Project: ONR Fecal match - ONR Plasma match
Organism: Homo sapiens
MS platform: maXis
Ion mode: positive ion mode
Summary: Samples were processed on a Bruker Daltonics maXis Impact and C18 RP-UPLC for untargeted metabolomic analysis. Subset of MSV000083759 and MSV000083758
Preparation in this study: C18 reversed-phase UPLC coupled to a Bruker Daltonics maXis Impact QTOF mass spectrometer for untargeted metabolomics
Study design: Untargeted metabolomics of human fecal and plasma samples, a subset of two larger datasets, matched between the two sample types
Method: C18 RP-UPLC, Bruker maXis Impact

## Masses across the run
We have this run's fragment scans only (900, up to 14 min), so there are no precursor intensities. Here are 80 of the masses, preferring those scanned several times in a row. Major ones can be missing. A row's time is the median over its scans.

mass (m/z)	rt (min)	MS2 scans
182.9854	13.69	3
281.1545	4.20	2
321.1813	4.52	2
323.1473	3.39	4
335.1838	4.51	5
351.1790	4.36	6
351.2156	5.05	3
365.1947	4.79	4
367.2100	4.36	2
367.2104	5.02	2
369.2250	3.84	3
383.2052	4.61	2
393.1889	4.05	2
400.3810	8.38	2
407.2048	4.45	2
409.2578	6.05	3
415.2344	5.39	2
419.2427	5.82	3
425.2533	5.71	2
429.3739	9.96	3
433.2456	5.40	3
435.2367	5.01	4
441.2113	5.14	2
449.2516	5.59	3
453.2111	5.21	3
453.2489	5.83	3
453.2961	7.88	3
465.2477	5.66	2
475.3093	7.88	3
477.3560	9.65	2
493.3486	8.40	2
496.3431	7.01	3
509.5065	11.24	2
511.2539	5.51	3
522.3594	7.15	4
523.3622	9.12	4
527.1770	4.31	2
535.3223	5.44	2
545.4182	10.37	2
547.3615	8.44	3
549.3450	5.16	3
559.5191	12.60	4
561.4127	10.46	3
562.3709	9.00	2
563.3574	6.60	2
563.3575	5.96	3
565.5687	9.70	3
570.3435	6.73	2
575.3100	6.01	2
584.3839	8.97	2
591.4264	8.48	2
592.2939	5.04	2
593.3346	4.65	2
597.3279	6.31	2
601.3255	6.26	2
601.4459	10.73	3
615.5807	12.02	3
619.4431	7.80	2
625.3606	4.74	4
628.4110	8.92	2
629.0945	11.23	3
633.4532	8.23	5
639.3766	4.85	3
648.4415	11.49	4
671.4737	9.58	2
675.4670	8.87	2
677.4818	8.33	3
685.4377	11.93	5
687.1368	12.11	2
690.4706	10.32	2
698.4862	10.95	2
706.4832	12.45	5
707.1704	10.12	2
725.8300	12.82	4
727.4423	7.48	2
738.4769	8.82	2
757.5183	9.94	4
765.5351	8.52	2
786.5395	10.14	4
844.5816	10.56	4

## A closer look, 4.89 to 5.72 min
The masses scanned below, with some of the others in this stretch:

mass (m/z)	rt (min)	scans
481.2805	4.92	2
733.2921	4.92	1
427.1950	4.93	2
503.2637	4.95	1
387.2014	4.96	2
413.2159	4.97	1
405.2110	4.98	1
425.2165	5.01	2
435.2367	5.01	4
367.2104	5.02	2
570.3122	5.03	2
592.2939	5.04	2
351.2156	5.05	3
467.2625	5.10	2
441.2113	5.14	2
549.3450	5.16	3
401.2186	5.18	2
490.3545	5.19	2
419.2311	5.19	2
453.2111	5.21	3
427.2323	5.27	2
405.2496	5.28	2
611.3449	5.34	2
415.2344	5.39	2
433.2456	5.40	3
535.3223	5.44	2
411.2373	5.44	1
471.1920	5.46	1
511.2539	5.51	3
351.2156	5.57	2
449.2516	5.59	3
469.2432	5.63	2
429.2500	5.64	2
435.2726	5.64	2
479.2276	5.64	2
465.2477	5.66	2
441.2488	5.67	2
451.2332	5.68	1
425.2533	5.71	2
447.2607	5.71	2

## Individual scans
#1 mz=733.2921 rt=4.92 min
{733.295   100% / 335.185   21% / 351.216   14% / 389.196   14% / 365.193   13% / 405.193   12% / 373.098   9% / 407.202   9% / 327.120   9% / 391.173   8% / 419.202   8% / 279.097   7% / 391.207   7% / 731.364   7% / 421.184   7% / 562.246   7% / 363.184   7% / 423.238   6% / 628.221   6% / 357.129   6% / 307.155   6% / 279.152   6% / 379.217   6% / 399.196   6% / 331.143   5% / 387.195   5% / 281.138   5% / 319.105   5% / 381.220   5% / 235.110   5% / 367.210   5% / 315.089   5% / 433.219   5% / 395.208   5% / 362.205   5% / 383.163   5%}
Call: Candidate ion formulas, none certain: C28H49N2O20+, score 0.19.

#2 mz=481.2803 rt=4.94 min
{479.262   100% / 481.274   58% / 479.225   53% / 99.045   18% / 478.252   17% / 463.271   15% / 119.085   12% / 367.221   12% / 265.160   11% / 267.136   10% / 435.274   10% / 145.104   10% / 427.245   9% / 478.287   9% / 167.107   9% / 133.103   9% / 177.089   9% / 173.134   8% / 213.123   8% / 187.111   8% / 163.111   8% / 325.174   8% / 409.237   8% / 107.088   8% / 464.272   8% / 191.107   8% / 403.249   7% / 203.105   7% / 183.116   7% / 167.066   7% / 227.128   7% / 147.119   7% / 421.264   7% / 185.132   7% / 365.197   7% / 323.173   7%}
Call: Losses from the precursor: H2O to 463.271, CH2O2 to 435.274. Low-mass fragments fit 107.088 C8H11+.

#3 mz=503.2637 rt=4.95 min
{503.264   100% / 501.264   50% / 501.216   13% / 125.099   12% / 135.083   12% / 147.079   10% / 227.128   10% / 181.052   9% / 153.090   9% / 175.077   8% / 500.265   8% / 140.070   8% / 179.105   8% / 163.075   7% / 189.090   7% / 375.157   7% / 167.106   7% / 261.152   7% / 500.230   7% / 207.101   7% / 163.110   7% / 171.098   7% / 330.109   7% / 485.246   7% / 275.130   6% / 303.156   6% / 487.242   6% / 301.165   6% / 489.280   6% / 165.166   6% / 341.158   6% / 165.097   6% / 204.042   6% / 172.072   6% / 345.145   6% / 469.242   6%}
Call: Ion C26H40NaO8+, likely [M+Na]+ of C26H40O8; structure open. Another ion of the same compound would help confirm this.
Peaks:
503.264 C26H40NaO8+ precursor
303.156 C16H24NaO4+
275.130 C16H19O4+
261.152 C16H21O3+
181.052 C9H9O4+
179.105 C9H16NaO2+
175.077 C11H11O2+
171.098 C7H16NaO3+
165.166 C12H21+
163.110 C9H16NaO+
147.079 C8H12NaO+
135.083 C9H11O+

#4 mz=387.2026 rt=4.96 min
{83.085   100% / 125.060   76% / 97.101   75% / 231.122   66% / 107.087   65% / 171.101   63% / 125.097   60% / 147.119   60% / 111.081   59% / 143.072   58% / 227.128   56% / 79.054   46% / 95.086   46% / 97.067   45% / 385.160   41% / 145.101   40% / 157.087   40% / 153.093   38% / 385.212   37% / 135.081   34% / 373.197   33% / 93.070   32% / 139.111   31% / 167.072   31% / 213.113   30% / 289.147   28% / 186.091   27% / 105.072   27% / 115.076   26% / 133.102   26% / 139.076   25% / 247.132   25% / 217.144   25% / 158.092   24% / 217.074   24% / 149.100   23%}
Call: Best ion formula, uncertain: C19H31O8+. This scan alone may not settle the call.
Peaks:
289.147 C17H21O4+
231.122 C11H19O5+
227.128 C12H19O4+
217.144 C11H21O4+
217.074 C9H13O6+
213.113 C11H17O4+
171.101 C9H15O3+
167.072 C9H11O3+
157.087 C8H13O3+
153.093 C9H13O2+
145.101 C11H13+
143.072 C7H11O3+
139.111 C9H15O+
139.076 C8H11O2+
135.081 C9H11O+
133.102 C10H13+
125.097 C8H13O+
125.060 C7H9O2+
115.076 C6H11O2+
111.081 C7H11O+
107.087 C8H11+
105.072 C8H9+
97.101 C7H13+
95.086 C7H11+
93.070 C7H9+
83.085 C6H11+
79.054 C6H7+

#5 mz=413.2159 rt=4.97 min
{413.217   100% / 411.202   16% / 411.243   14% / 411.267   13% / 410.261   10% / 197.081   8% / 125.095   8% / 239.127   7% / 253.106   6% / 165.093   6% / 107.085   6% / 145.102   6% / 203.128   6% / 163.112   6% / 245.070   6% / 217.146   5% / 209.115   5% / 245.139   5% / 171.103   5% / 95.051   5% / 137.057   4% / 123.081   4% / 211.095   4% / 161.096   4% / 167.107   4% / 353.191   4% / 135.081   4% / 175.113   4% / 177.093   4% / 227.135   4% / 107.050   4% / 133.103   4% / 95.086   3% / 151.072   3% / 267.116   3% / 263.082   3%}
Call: Low-mass fragments fit 95.051 C6H7O+.

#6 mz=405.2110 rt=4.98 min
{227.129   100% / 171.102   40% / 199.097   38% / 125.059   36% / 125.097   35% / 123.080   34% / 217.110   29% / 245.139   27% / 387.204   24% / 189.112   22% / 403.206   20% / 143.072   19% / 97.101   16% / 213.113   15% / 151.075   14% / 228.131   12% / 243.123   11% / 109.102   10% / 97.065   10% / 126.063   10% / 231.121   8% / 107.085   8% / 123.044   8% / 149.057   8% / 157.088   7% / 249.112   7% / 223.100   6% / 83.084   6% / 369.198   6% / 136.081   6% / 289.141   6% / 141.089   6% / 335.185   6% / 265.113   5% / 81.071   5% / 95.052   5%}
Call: Candidate ion formulas, none certain: C19H33O9+, score 0.75. The first would be C19H32O9 as [M+H]+. Assuming C19H33O9+: peaks explained: 387.204 C19H31O8+, 245.139 C12H21O5+, 243.123 C12H19O5+, 231.121 C11H19O5+, 227.129 C12H19O4+, 217.110 C10H17O5+, 213.113 C11H17O4+, 199.097 C10H15O4+, 189.112 C9H17O4+, 171.102 C9H15O3+, 157.088 C8H13O3+, 151.075 C9H11O2+, 143.072 C7H11O3+, 125.097 C8H13O+, 125.059 C7H9O2+, 123.080 C8H11O+, 123.044 C7H7O2+, 109.102 C8H13+, 107.085 C8H11+, 97.101 C7H13+, 97.065 C6H9O+, 83.084 C6H11+, 81.071 C6H9+.

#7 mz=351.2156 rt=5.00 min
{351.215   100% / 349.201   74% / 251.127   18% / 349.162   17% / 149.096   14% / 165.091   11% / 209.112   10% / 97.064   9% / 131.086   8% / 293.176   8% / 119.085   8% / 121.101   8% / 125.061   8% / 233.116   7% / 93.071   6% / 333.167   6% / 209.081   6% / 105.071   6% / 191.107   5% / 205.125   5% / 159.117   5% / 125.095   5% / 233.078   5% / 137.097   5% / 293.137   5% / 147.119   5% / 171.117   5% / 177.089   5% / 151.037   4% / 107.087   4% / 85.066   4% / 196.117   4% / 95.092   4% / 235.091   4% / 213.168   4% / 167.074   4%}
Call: Low-mass fragments fit 107.087 C8H11+, 93.071 C7H9+. Candidate ion formulas, none certain: C20H31O5+, score 0.26.

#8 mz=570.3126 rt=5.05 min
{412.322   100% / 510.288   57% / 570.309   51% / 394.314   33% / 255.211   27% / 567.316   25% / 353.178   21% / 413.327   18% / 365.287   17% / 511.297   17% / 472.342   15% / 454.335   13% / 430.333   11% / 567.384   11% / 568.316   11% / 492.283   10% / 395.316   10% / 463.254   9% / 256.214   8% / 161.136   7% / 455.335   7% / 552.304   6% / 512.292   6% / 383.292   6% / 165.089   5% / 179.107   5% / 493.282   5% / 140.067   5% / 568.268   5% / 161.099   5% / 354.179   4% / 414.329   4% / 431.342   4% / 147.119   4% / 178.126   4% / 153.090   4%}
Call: Ion C29H48NO8S+, likely [M+H]+ of C29H47NO8S; structure open. Class: Steroids and steroid derivatives.
Peaks:
570.309 C29H48NO8S+ precursor
552.304 C29H46NO7S+ (H2O lost)
510.288 C27H44NO6S+ (C2H4O2 lost)
492.283 C27H42NO5S+ (C2H6O3 lost)
472.342 C29H46NO4+ (H2O4S lost)
463.254 C26H39O5S+
455.335 C26H47O6+
454.335 C26H48NO3S+
353.178 C19H29O4S+
255.211 C19H27+
179.107 C11H15O2+
161.136 C9H21S+
161.099 C8H17OS+
147.119 C11H15+

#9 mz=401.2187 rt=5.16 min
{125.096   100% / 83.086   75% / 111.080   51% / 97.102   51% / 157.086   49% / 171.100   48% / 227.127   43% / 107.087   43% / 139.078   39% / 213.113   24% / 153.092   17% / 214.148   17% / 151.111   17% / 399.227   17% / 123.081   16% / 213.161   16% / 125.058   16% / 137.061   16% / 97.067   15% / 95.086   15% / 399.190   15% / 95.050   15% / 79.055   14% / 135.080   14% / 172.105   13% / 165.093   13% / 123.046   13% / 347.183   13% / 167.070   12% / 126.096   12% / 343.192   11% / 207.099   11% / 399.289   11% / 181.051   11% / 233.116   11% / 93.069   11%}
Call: Composition C20H33O8+; not identified further.
Peaks:
347.183 C20H27O5+ (3 H2O lost)
227.127 C12H19O4+
213.113 C11H17O4+
181.051 C9H9O4+
167.070 C9H11O3+
165.093 C10H13O2+
157.086 C8H13O3+
153.092 C9H13O2+
151.111 C10H15O+
137.061 C8H9O2+
135.080 C9H11O+
125.096 C8H13O+
123.081 C8H11O+
123.046 C7H7O2+
111.080 C7H11O+
107.087 C8H11+
97.102 C7H13+
95.086 C7H11+
95.050 C6H7O+
93.069 C7H9+
83.086 C6H11+
79.055 C6H7+

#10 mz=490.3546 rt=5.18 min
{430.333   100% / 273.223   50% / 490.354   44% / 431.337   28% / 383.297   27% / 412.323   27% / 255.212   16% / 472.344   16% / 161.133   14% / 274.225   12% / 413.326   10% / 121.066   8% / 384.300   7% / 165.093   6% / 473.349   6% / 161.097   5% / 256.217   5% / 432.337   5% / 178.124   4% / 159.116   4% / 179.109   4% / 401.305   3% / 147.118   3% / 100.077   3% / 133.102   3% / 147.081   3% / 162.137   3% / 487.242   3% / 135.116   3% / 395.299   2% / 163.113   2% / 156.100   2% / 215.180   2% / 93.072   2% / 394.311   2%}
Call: Composition C29H48NO5+; not identified further.
Peaks:
490.354 C29H48NO5+ precursor
472.344 C29H46NO4+ (H2O lost)
430.333 C27H44NO3+ (C2H4O2 lost)
412.323 C27H42NO2+ (C2H6O3 lost)
383.297 C26H39O2+
273.223 C19H29O+
255.212 C19H27+
165.093 C10H13O2+
161.133 C12H17+
161.097 C11H13O+
121.066 C8H9O+

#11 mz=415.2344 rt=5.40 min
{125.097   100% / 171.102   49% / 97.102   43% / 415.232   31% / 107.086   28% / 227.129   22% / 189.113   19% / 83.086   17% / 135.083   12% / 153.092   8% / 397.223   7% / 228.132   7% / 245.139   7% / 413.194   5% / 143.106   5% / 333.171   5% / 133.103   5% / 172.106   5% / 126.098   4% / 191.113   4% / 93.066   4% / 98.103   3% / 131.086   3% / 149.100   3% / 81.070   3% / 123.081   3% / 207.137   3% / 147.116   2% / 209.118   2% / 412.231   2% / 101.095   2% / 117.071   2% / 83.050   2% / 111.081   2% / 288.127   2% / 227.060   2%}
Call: Composition C21H35O8+; not identified further.
Peaks:
415.232 C21H35O8+ precursor
397.223 C21H33O7+ (H2O lost)
333.171 C19H25O5+
245.139 C12H21O5+
227.129 C12H19O4+
189.113 C9H17O4+
171.102 C9H15O3+
153.092 C9H13O2+
143.106 C8H15O2+
135.083 C9H11O+
133.103 C10H13+
125.097 C8H13O+
107.086 C8H11+
97.102 C7H13+
83.086 C6H11+

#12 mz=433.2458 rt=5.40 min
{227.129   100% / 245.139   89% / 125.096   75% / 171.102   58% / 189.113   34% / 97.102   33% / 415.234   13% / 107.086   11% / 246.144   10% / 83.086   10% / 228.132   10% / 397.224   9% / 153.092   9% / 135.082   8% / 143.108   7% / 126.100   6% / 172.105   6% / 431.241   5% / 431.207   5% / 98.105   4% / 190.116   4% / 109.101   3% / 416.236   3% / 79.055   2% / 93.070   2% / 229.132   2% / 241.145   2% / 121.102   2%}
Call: Best ion formula, uncertain: C21H37O9+.
Peaks:
415.234 C21H35O8+ (H2O lost)
397.224 C21H33O7+ (2 H2O lost)
245.139 C12H21O5+
227.129 C12H19O4+
189.113 C9H17O4+
171.102 C9H15O3+
153.092 C9H13O2+
143.108 C8H15O2+
135.082 C9H11O+
125.096 C8H13O+
107.086 C8H11+
97.102 C7H13+
83.086 C6H11+

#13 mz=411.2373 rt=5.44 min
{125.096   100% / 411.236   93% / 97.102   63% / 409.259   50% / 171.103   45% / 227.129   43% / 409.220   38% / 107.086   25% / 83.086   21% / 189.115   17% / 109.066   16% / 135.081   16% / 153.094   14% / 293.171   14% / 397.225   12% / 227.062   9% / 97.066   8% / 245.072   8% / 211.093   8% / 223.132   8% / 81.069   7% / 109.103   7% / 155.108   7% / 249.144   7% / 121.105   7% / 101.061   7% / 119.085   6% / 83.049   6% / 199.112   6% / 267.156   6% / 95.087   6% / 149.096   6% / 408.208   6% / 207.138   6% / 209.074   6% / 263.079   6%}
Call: Low-mass fragments fit 109.103 C8H13+, 97.102 C7H13+, 95.087 C7H11+, 83.086 C6H11+.

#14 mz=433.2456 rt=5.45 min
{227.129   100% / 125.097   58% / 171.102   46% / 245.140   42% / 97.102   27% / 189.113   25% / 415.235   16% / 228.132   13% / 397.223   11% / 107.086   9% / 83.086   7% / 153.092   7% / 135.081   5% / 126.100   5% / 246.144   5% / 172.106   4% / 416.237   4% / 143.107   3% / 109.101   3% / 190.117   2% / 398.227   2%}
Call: Best ion formula, uncertain: C21H37O9+.
Peaks:
415.235 C21H35O8+ (H2O lost)
397.223 C21H33O7+ (2 H2O lost)
245.140 C12H21O5+
227.129 C12H19O4+
189.113 C9H17O4+
171.102 C9H15O3+
153.092 C9H13O2+
135.081 C9H11O+
125.097 C8H13O+
107.086 C8H11+
97.102 C7H13+
83.086 C6H11+

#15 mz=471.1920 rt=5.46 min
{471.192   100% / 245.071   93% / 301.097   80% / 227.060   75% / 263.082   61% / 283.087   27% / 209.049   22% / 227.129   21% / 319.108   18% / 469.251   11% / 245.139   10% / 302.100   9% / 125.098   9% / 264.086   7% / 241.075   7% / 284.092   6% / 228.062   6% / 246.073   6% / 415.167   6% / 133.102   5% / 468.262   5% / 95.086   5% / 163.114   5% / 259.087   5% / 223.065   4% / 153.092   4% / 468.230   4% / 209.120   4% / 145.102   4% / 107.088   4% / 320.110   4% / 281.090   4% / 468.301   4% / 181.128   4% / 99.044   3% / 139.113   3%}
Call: Candidate ion formulas, none certain: C21H32N2O8P+, score 0.19.

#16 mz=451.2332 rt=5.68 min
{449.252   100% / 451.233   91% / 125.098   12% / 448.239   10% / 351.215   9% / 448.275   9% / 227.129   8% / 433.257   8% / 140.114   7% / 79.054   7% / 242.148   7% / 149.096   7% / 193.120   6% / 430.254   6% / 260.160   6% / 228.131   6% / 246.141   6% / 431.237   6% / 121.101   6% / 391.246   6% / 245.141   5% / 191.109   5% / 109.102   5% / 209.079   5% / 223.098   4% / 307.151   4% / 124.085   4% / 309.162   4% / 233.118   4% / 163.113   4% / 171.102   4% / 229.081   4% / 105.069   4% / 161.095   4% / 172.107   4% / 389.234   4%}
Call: Composition C22H36NaO8+; not identified further. Another ion of the same compound would help confirm this.

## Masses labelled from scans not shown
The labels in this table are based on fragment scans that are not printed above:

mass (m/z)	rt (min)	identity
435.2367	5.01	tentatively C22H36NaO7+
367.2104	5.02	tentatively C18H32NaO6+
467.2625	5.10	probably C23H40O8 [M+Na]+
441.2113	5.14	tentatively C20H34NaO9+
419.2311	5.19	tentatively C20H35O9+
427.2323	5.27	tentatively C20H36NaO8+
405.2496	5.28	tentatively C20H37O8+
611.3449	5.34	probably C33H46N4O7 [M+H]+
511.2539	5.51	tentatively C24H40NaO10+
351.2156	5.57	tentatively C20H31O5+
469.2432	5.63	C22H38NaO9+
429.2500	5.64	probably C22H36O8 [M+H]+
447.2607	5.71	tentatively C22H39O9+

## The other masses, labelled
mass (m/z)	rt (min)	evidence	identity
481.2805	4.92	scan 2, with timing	probably [M+H]+ of the molecule that gives 503.2637 (C26H40O8)
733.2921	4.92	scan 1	unassigned
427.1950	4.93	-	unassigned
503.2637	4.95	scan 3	probably C26H40O8 [M+Na]+
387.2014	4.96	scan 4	tentatively C19H31O8+
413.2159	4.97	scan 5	unassigned
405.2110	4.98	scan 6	unassigned
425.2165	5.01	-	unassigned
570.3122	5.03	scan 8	probably C29H47NO8S [M+H]+
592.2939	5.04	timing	probably [M+Na]+ of the molecule that gives 570.3122 (C29H47NO8S)
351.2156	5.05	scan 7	unassigned
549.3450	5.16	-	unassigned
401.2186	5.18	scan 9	C20H33O8+
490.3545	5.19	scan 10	C29H48NO5+
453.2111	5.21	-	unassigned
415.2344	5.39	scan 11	C21H35O8+
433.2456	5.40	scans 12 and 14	tentatively C21H37O9+
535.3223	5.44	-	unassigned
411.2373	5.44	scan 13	unassigned
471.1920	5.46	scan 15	unassigned
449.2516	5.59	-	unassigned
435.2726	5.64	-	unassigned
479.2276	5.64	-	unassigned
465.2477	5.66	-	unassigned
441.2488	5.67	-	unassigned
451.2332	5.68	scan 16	probably C22H36NaO8+
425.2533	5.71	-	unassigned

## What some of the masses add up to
- At 4.95 min, 2 masses probably come from one molecule, C26H40O8: 503.2637 [M+Na]+ and 481.2805 [M+H]+.
- At 5.03 min, 2 masses probably come from one molecule, C29H47NO8S: 570.3122 [M+H]+ and 592.2939 [M+Na]+.